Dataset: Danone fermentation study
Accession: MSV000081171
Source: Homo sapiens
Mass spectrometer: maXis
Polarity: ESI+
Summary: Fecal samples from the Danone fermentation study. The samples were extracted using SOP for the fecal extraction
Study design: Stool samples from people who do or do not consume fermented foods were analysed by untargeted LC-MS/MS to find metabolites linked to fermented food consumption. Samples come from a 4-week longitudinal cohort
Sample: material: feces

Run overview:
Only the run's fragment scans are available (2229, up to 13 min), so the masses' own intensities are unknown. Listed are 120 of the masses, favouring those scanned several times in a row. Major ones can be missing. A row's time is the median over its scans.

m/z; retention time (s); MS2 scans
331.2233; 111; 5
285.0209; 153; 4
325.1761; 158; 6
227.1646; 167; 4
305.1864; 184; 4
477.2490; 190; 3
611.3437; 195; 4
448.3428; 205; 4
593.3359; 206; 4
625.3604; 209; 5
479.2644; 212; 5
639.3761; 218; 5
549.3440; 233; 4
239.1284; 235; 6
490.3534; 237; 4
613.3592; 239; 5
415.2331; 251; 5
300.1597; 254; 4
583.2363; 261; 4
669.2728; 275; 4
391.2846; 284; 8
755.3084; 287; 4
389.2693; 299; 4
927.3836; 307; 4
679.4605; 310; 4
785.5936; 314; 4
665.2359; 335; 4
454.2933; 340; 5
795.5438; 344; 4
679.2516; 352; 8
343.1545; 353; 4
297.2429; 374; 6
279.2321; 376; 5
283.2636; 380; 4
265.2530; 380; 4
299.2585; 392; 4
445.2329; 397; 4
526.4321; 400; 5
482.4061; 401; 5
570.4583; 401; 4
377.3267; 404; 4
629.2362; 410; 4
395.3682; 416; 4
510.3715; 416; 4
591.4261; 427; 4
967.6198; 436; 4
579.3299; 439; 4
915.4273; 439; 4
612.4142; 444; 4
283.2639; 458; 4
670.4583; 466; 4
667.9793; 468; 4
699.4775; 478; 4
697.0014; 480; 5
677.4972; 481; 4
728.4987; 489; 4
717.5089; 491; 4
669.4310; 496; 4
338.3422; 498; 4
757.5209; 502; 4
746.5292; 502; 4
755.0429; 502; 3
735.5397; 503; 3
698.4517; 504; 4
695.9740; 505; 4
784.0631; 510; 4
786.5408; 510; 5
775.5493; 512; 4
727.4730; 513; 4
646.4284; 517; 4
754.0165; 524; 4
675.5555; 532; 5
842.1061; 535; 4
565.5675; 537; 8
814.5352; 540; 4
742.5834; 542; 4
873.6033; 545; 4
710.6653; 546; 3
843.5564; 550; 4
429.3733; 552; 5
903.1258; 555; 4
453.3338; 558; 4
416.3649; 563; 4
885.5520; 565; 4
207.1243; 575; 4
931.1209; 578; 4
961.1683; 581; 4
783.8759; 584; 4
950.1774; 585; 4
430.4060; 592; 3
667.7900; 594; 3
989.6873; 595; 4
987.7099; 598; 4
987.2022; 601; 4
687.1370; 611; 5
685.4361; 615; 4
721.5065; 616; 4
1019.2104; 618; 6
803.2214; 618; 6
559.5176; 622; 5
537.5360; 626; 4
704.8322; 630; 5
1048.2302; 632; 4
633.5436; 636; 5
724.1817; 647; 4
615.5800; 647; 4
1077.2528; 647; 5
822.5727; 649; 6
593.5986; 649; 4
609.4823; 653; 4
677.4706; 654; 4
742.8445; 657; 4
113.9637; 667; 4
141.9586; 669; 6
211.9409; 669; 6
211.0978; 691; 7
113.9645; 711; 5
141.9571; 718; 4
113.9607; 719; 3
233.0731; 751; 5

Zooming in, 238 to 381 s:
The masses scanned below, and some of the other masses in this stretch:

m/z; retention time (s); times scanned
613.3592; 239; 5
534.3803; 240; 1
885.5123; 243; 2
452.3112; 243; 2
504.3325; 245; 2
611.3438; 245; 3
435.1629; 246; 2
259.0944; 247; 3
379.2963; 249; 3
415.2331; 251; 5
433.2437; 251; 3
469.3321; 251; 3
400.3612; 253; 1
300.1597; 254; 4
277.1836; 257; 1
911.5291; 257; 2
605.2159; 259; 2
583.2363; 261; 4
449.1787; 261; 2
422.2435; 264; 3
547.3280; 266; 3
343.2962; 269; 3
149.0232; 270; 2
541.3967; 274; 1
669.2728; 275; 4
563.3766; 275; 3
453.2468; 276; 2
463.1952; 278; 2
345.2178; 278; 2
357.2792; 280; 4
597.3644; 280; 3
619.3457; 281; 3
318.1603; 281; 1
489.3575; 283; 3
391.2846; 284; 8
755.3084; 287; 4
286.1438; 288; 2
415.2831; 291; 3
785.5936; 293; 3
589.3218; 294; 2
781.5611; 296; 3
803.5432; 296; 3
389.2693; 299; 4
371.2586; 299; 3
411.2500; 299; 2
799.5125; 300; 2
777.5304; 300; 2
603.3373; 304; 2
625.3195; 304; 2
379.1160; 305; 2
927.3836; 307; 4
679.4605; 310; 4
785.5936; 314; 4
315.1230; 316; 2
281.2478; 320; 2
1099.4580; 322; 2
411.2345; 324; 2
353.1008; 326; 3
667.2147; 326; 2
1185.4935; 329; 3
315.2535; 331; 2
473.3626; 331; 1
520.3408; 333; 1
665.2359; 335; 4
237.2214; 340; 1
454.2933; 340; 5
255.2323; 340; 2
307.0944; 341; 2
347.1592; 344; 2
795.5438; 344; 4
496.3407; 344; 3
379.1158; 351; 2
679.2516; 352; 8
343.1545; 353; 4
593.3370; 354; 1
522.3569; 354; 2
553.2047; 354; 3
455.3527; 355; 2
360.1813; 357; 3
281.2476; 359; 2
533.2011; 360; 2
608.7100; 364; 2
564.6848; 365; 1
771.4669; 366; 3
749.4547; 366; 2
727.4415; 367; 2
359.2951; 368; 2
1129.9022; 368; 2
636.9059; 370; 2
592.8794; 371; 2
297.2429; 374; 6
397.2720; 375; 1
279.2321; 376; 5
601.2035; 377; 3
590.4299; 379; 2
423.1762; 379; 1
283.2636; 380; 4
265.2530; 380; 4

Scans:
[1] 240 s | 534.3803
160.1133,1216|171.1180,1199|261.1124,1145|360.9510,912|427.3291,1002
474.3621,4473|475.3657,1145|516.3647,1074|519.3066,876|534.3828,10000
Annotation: Ion formula probably C31H52NO6+. This scan alone may not settle the call.

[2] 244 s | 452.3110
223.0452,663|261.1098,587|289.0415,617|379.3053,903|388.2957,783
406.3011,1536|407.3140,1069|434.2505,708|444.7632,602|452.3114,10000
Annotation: Ion formula probably C24H42N3O5+. This scan alone may not settle the call.

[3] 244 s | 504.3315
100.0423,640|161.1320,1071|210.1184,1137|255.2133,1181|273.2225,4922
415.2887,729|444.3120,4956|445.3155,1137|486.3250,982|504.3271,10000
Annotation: Precursor loses C2H4O2 to 444.3120.

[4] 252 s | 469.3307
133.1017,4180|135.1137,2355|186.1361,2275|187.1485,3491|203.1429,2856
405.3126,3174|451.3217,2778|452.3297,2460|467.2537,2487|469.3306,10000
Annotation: Composition C30H45O4+; not identified further.

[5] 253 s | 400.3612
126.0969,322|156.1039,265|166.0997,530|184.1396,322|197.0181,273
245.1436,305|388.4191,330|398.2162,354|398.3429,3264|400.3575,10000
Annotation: No confident match or formula.

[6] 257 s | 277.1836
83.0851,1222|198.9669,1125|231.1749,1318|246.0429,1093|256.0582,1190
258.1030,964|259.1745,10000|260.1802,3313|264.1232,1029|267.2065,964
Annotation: By mass alone: 83.0851 C6H11+.

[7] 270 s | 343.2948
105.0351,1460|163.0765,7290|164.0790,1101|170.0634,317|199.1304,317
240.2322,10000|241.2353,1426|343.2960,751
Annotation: Ion formula probably C19H39N2O3+. This scan alone may not settle the call.
Fragment ions:
163.0765 = C10H11O2+
240.2322 = C15H30NO+
343.2960 = C19H39N2O3+ precursor

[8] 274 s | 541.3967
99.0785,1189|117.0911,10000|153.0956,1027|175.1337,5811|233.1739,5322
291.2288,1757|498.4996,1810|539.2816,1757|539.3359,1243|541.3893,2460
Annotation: Likely PPG (9), CC(O)COC(C)COC(C)COC(C)COC(C)COC(C)COC(C)COC(C)COC(C)CO (C27H56O10, [M+H]+). Likely class: Organooxygen compounds.
Fragment ions:
117.0911 = C6H13O2+
175.1337 = C9H19O3+
541.3893 = C27H57O10+ precursor
Possible structures for C27H56O10 [M+H]+ (probability):
PPG (9), CC(O)COC(C)COC(C)COC(C)COC(C)COC(C)COC(C)COC(C)COC(C)CO: 0.83
something else: 0.17

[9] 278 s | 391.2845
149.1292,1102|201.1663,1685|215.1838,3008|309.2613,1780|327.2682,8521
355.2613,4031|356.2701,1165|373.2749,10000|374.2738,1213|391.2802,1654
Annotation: Composition C24H39O4+; not identified further. This scan alone may not settle the call.
Fragment ions:
327.2682 = C23H35O+ loss of CH2O2 + H2O
356.2701 = C24H36O2+•
373.2749 = C24H37O3+ loss of H2O
391.2802 = C24H39O4+ precursor
Possible structures for C24H38O4 [M+H]+ (probability):
12-Ketolithocholic acid, CC(CCC(=O)O)C1CCC2C3CCC4CC(O)CCC4(C)C3CC(=O)C12C: 0.06
CC(CCC(=O)O)C1CCC2C3CCC4CCCCC4(C)C3C(=O)C(O)C12C: 0.05
CCC1C(=O)C2C3CCC(C(C)C(=O)O)C3(C)CCC2C2(C)CCC(O)CC12: 0.04
something else: 0.85

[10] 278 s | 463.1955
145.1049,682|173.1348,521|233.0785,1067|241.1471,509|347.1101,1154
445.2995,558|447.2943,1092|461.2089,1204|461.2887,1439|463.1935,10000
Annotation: No confident match or formula.

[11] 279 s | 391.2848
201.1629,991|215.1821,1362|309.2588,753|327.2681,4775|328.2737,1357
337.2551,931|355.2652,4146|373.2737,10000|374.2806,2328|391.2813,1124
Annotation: Tentatively 12-Ketolithocholic acid, CC(CCC(=O)O)C1CCC2C3CCC4CC(O)CCC4(C)C3CC(=O)C12C or a related isomer (C24H38O4, [M+H]+). Likely class: Steroids and steroid derivatives.
Fragment ions:
309.2588 = C23H33+
327.2681 = C23H35O+ loss of CH2O2 + H2O
355.2652 = C24H35O2+ loss of 2 H2O
373.2737 = C24H37O3+ loss of H2O
374.2806 = C24H38O3+•
391.2813 = C24H39O4+ precursor
Possible structures for C24H38O4 [M+H]+ (probability):
12-Ketolithocholic acid, CC(CCC(=O)O)C1CCC2C3CCC4CC(O)CCC4(C)C3CC(=O)C12C: 0.12
3beta-Hydroxy-11-oxo-5beta-cholan-24-oic Acid, CC(CCC(=O)O)C1CCC2C3CCC4CC(O)CCC4(C)C3C(=O)CC12C: 0.08
CC(CCC(=O)O)C1CCC2C3CCC4CCCCC4(C)C3C(=O)C(O)C12C: 0.04
3a,7k-chenodeoxy-cholic-acid, CC(CCC(=O)O)C1CCC2C3C(=O)CC4CC(O)CCC4(C)C3CCC12C: 0.04
something else: 0.72

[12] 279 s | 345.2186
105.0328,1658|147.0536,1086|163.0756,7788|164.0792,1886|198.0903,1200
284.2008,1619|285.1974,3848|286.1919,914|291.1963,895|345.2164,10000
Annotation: Likely formula C20H28N2O3 ([M+H]+, ion C20H29N2O3+). This scan alone may not settle the call.
Fragment ions:
105.0328 = C7H5O+
163.0756 = C10H11O2+
284.2008 = C19H26NO+ loss of CH3NO2
285.1974 = C18H25N2O+ loss of C2H4O2
286.1919 = C19H26O2+•
291.1963 = C18H27O3+ loss of C2H2N2
345.2164 = C20H29N2O3+ precursor

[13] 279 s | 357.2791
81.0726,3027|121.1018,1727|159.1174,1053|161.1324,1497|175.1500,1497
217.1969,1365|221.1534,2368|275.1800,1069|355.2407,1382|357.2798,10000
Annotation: Ion formula probably C24H37O2+.

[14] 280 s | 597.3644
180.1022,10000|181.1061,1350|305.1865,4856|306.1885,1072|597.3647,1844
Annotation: Likely Stercobilinogen, CCC1C(=O)NC(Cc2[nH]c(Cc3[nH]c(CC4NC(=O)C(C)C4CC)c(C)c3CCC(=O)O)c(CCC(=O)O)c2C)C1C (C33H48N4O6, [M+H]+). Likely class: Tetrapyrroles and derivatives.
Fragment ions:
180.1022 = C10H14NO2+
305.1865 = C17H25N2O3+
597.3647 = C33H49N4O6+ precursor
Possible structures for C33H48N4O6 [M+H]+ (probability):
Stercobilinogen, CCC1C(=O)NC(Cc2[nH]c(Cc3[nH]c(CC4NC(=O)C(C)C4CC)c(C)c3CCC(=O)O)c(CCC(=O)O)c2C)C1C: 0.72
something else: 0.28

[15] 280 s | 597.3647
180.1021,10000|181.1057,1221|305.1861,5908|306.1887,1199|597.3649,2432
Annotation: Likely Stercobilinogen, CCC1C(=O)NC(Cc2[nH]c(Cc3[nH]c(CC4NC(=O)C(C)C4CC)c(C)c3CCC(=O)O)c(CCC(=O)O)c2C)C1C (C33H48N4O6, [M+H]+). Likely class: Tetrapyrroles and derivatives.
Fragment ions:
180.1021 = C10H14NO2+
305.1861 = C17H25N2O3+
597.3649 = C33H49N4O6+ precursor
Possible structures for C33H48N4O6 [M+H]+ (probability):
Stercobilinogen, CCC1C(=O)NC(Cc2[nH]c(Cc3[nH]c(CC4NC(=O)C(C)C4CC)c(C)c3CCC(=O)O)c(CCC(=O)O)c2C)C1C: 0.72
something else: 0.28

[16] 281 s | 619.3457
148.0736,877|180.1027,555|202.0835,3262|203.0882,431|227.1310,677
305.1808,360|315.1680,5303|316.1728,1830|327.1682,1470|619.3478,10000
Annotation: Elutes with scan 14, and together they fit one molecule, C33H48N4O6, as [M+H]+ there and [M+Na]+ here. Likely Stercobilinogen, CCC1C(=O)NC(Cc2[nH]c(Cc3[nH]c(CC4NC(=O)C(C)C4CC)c(C)c3CCC(=O)O)c(CCC(=O)O)c2C)C1C (C33H48N4O6, [M+Na]+).
Fragment ions:
148.0736 = C7H11NNaO+
180.1027 = C10H14NO2+
202.0835 = C10H13NNaO2+
227.1310 = C15H17NO+•
305.1808 = C10H26N4NaO5+
619.3478 = C33H48N4NaO6+ precursor
Possible structures for C33H48N4O6 [M+Na]+ (probability):
Stercobilinogen, CCC1C(=O)NC(Cc2[nH]c(Cc3[nH]c(CC4NC(=O)C(C)C4CC)c(C)c3CCC(=O)O)c(CCC(=O)O)c2C)C1C: 0.73
something else: 0.27

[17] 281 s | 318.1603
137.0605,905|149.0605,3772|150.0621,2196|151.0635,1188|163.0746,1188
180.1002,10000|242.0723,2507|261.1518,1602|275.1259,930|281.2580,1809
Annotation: By mass alone: 137.0605 C8H9O2+.

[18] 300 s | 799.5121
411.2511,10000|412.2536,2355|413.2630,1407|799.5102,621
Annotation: Composition C48H72NaO8+; not identified further. This scan alone may not settle the call.
Fragment ions:
411.2511 = C24H36NaO4+
799.5102 = C48H72NaO8+ precursor

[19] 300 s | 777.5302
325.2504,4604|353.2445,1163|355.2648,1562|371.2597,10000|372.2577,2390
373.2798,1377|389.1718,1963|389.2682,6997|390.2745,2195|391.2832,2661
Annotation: Ion formula probably C48H73O8+. This scan alone may not settle the call.
Fragment ions:
355.2648 = C24H35O2+
371.2597 = C24H35O3+
389.2682 = C24H37O4+
391.2832 = C24H39O4+

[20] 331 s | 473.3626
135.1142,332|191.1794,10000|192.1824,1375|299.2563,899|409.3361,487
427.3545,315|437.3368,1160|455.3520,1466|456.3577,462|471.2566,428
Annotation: Composition C30H49O4+; not identified further. This scan alone may not settle the call.
Fragment ions:
191.1794 = C14H23+
455.3520 = C30H47O3+ loss of H2O

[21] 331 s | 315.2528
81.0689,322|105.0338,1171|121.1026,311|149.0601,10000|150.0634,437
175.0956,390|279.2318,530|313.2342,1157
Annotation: Ion formula probably C18H35O4+. This scan alone may not settle the call.

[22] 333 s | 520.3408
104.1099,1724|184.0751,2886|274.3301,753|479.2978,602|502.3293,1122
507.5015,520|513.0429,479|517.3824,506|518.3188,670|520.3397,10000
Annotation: Likely the lipid LPC 18:2 (C26H50NO7P, [M+H]+).

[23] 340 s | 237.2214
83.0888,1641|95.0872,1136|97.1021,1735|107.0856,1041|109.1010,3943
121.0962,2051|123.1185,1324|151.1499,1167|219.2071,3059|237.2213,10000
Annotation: Composition C16H29O+; not identified further.

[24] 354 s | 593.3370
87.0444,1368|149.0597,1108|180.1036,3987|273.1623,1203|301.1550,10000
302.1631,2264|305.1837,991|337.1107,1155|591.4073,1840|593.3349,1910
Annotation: Ion formula probably C33H45N4O6+. This scan alone may not settle the call.
Fragment ions:
87.0444 = C4H7O2+
149.0597 = C9H9O2+
301.1550 = C17H21N2O3+
302.1631 = C17H22N2O3+•
593.3349 = C33H45N4O6+ precursor
Possible structures for C33H44N4O6 [M+H]+ (probability):
Urobilinogen, CCC1=C(C)C(Cc2[nH]c(Cc3[nH]c(CC4NC(=O)C(C)=C4CC)c(C)c3CCC(=O)O)c(CCC(=O)O)c2C)NC1=O: 0.13
CCC1=C(C)C(Cc2[nH]c(Cc3[nH]c(C=C4NC(=O)C(C)C4CC)c(C)c3CCC(O)O)c(CCC(=O)O)c2C)=NC1=O: 0.04
something else: 0.83

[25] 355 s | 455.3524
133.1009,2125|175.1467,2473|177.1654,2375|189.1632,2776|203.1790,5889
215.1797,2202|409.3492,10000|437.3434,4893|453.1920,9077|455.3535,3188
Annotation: Composition C30H47O3+; not identified further.

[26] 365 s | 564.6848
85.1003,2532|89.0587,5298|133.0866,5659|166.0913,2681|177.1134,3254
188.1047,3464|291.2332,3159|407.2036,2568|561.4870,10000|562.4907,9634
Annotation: By mass alone: 133.0866 C6H13O3+. Often a marker: 133.0866 (polyethylene glycol unit); isomers are possible.

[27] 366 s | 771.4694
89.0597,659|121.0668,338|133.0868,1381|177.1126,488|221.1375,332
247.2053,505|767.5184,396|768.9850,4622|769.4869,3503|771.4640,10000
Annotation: By mass alone: 133.0868 C6H13O3+, 89.0597 C4H9O2+. Often a marker: 133.0868 (polyethylene glycol unit); isomers are possible.

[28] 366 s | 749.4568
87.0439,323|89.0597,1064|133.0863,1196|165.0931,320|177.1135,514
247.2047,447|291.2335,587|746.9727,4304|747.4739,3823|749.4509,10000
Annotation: By mass alone: 133.0863 C6H13O3+, 89.0597 C4H9O2+, 87.0439 C4H7O2+. Often a marker: 133.0863 (polyethylene glycol unit), 89.0597 (polyethylene glycol unit); isomers are possible.

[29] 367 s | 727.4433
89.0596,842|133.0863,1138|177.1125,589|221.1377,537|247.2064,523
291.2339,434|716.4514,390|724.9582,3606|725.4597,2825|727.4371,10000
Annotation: By mass alone: 133.0863 C6H13O3+, 89.0596 C4H9O2+. Often a marker: 133.0863 (polyethylene glycol unit), 89.0596 (polyethylene glycol unit); isomers are possible.

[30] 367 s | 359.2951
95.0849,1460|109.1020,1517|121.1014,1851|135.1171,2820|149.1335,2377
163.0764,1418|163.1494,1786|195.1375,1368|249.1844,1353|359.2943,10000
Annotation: Tentatively Lithocholic acid, CC(CCC(=O)O)C1CCC2C3CCC4CC(O)CCC4(C)C3CCC12C (C24H40O3, [M+H-H2O]+). Likely class: Steroids and steroid derivatives.
Fragment ions:
95.0849 = C7H11+
109.1020 = C8H13+
121.1014 = C9H13+
135.1171 = C10H15+
149.1335 = C11H17+
163.0764 = C10H11O2+
195.1375 = C12H19O2+
249.1844 = C16H25O2+
359.2943 = C24H39O2+ precursor
Possible structures for C24H40O3 [M+H-H2O]+ (probability):
Lithocholic acid, CC(CCC(=O)O)C1CCC2C3CCC4CC(O)CCC4(C)C3CCC12C: 0.52
CC(CCC(=O)O)C1CCC2C3CCC4(O)CCCCC4(C)C3CCC12C: 0.04
CC(CCC(=O)O)C1CCC2C3CCC4CCCC(O)C4(C)C3CCC12C: 0.04
something else: 0.40

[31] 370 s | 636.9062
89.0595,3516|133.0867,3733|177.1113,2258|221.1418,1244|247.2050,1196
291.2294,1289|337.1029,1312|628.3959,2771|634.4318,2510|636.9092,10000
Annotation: By mass alone: 133.0867 C6H13O3+, 89.0595 C4H9O2+. Often a marker: 133.0867 (polyethylene glycol unit), 89.0595 (polyethylene glycol unit); isomers are possible.

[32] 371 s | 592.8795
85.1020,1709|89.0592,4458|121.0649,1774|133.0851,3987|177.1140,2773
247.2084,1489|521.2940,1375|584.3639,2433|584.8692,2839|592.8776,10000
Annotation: By mass alone: 121.0649 C8H9O+, 89.0592 C4H9O2+, 85.1020 C6H13+. Often a marker: 89.0592 (polyethylene glycol unit); isomers are possible.

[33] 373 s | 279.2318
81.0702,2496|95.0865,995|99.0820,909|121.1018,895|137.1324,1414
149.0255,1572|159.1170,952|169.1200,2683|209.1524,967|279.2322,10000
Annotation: Composition C18H31O2+; not identified further.

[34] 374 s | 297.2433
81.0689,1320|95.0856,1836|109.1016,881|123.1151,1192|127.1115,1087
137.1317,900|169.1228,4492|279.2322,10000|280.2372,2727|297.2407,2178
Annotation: Likely formula C18H32O3 ([M+H]+, ion C18H33O3+). This scan alone may not settle the call.
Fragment ions:
95.0856 = C7H11+
109.1016 = C8H13+
127.1115 = C8H15O+
169.1228 = C10H17O2+
279.2322 = C18H31O2+ loss of H2O
297.2407 = C18H33O3+ precursor

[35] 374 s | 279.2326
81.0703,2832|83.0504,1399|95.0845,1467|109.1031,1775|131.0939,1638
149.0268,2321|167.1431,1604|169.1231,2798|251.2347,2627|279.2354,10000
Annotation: Appears at about the same time as scan 34, and the two masses fit one molecule, C18H32O3, as [M+H]+ there and [M+H-H2O]+ here. Going by this scan only: By mass alone: 169.1231 C10H17O2+, 81.0703 C6H9+.

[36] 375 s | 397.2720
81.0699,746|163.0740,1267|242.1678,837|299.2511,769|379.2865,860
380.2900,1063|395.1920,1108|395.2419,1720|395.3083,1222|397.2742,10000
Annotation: Composition C24H38NaO3+; not identified further. This ion alone may not settle the call.

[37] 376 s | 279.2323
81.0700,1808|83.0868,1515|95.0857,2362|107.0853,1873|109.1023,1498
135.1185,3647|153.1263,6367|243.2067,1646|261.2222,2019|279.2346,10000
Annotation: Elutes with scan 34, and the two masses fit one molecule, C18H32O3, as [M+H]+ there and [M+H-H2O]+ here. Without that clue: Precursor loses H2O to 261.2222. By mass alone: 107.0853 C8H11+, 95.0857 C7H11+, 81.0700 C6H9+.

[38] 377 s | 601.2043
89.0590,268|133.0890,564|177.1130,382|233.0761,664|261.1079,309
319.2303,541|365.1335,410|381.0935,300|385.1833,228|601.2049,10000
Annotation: Ion formula probably C32H34NaO10+. This scan alone may not settle the call.

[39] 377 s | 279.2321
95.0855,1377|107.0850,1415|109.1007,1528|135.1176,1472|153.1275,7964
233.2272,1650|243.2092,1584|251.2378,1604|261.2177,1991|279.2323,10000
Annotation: Appears at about the same time as scan 34, and together they fit one molecule, C18H32O3, as [M+H]+ there and [M+H-H2O]+ here. A weak lead: FA 18:2;O, C18H32O3, [M+H-H2O]+.
Fragment ions:
95.0855 = C7H11+
107.0850 = C8H11+
109.1007 = C8H13+
135.1176 = C10H15+
153.1275 = C10H17O+
233.2272 = C17H29+ loss of CH2O2
251.2378 = C17H31O+ loss of CO
279.2323 = C18H31O2+ precursor

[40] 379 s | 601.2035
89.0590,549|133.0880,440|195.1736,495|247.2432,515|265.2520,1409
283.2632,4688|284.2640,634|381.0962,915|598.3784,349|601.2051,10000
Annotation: Ion formula probably C32H34NaO10+. This scan alone may not settle the call.

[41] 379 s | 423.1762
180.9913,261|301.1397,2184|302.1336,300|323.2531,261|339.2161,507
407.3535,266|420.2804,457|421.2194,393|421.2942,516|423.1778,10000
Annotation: Ion formula probably C23H28NaO6+. This scan alone may not settle the call.

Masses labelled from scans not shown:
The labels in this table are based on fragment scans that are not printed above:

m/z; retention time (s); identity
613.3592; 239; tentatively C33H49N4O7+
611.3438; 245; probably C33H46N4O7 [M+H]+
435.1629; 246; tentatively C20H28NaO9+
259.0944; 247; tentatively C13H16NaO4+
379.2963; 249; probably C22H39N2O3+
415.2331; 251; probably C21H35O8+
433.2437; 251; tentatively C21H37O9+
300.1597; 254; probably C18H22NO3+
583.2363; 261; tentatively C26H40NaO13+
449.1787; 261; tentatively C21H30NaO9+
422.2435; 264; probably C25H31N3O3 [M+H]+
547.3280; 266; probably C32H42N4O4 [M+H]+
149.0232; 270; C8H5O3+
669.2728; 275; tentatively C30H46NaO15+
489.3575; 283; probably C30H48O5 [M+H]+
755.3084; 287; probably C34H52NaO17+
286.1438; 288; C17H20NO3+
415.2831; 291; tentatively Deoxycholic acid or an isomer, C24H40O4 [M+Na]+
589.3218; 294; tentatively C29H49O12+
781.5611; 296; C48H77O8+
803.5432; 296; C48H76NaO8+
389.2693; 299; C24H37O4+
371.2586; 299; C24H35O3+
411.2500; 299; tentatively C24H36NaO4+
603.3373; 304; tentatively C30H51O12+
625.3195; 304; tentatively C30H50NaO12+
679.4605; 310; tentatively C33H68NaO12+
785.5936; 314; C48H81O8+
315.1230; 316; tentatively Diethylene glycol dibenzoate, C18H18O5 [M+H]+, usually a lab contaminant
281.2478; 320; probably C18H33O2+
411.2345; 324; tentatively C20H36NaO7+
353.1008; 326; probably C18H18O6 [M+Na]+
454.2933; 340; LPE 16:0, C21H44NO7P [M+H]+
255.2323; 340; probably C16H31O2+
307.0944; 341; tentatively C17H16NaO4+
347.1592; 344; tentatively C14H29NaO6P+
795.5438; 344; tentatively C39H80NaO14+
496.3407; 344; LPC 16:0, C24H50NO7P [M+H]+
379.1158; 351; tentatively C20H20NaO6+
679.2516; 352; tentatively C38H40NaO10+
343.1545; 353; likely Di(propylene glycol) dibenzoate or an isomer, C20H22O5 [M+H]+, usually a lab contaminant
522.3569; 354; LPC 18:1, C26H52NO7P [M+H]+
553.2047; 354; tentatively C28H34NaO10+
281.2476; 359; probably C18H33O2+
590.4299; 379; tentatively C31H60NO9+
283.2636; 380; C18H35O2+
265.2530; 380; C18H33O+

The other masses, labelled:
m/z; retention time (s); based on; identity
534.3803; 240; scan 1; tentatively C31H52NO6+
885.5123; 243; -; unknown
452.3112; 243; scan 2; tentatively C24H42N3O5+
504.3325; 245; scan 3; unknown
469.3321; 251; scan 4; probably C30H45O4+
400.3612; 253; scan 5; unknown
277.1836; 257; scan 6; unknown
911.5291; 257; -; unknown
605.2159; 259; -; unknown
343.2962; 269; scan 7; tentatively C19H39N2O3+
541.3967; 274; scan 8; likely PPG (9), C27H56O10 [M+H]+, usually a lab contaminant
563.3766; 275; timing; probably [M+Na]+ of the molecule that gives 541.3967 (likely PPG (9)), usually a lab contaminant
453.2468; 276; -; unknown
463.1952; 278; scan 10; unknown
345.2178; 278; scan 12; probably C20H28N2O3 [M+H]+
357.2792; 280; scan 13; tentatively C24H37O2+
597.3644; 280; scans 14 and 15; likely Stercobilinogen, C33H48N4O6 [M+H]+
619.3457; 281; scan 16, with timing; probably [M+Na]+ of the molecule that gives 597.3644 (likely Stercobilinogen)
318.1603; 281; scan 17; unknown
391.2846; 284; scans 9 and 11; tentatively 12-Ketolithocholic acid or an isomer, C24H38O4 [M+H]+
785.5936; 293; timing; probably [2M+H]+ of the molecule that gives 415.2831 (tentatively Deoxycholic acid or an isomer)
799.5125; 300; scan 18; probably C48H72NaO8+
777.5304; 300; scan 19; tentatively C48H73O8+
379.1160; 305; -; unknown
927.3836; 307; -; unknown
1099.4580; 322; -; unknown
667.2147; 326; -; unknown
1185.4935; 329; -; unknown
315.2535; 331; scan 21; tentatively C18H35O4+
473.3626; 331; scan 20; probably C30H49O4+
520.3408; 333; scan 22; likely LPC 18:2, C26H50NO7P [M+H]+
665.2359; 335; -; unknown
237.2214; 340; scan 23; probably C16H29O+
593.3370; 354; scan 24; tentatively C33H45N4O6+
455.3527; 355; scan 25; probably C30H47O3+
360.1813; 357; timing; probably [M+NH4]+ of the molecule that gives 343.1545 (likely Di(propylene glycol) dibenzoate or an isomer), usually a lab contaminant
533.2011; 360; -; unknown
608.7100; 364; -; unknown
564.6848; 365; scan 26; unknown
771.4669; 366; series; probably an ethoxylated polymer, in a series 44.026 Da apart in neutral mass
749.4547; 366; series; probably an ethoxylated polymer, in a series 44.026 Da apart in neutral mass
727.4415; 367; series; probably an ethoxylated polymer, in a series 44.026 Da apart in neutral mass
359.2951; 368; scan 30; tentatively Lithocholic acid, C24H40O3 [M+H-H2O]+
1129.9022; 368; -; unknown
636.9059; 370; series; probably an ethoxylated polymer, in a series 44.026 Da apart in neutral mass
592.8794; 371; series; probably an ethoxylated polymer, in a series 44.026 Da apart in neutral mass
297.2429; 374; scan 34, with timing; probably [M+H]+ of the molecule that gives 279.2321 (tentatively FA 18:2;O)
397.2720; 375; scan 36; probably C24H38NaO3+
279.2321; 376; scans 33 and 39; tentatively FA 18:2;O, C18H32O3 [M+H-H2O]+
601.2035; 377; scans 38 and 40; tentatively C32H34NaO10+
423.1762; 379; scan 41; tentatively C23H28NaO6+

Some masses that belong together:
- At 274 s, 2 masses probably come from one molecule, likely PPG (9) (C27H56O10), usually a lab contaminant: 541.3967 [M+H]+ and 563.3766 [M+Na]+.
- At 280 s, 2 masses probably come from one molecule, likely Stercobilinogen (C33H48N4O6): 597.3644 [M+H]+ and 619.3457 [M+Na]+.
- At 291 s, 2 masses probably come from one molecule, tentatively Deoxycholic acid or an isomer (C24H40O4): 415.2831 [M+Na]+ and 785.5936 [2M+H]+.
- At 353 s, 2 masses probably come from one molecule, likely Di(propylene glycol) dibenzoate or an isomer (C20H22O5), usually a lab contaminant: 343.1545 [M+H]+ and 360.1813 [M+NH4]+.
- At 376 s, 2 masses probably come from one molecule, tentatively FA 18:2;O (C18H32O3): 279.2321 [M+H-H2O]+ and 297.2429 [M+H]+.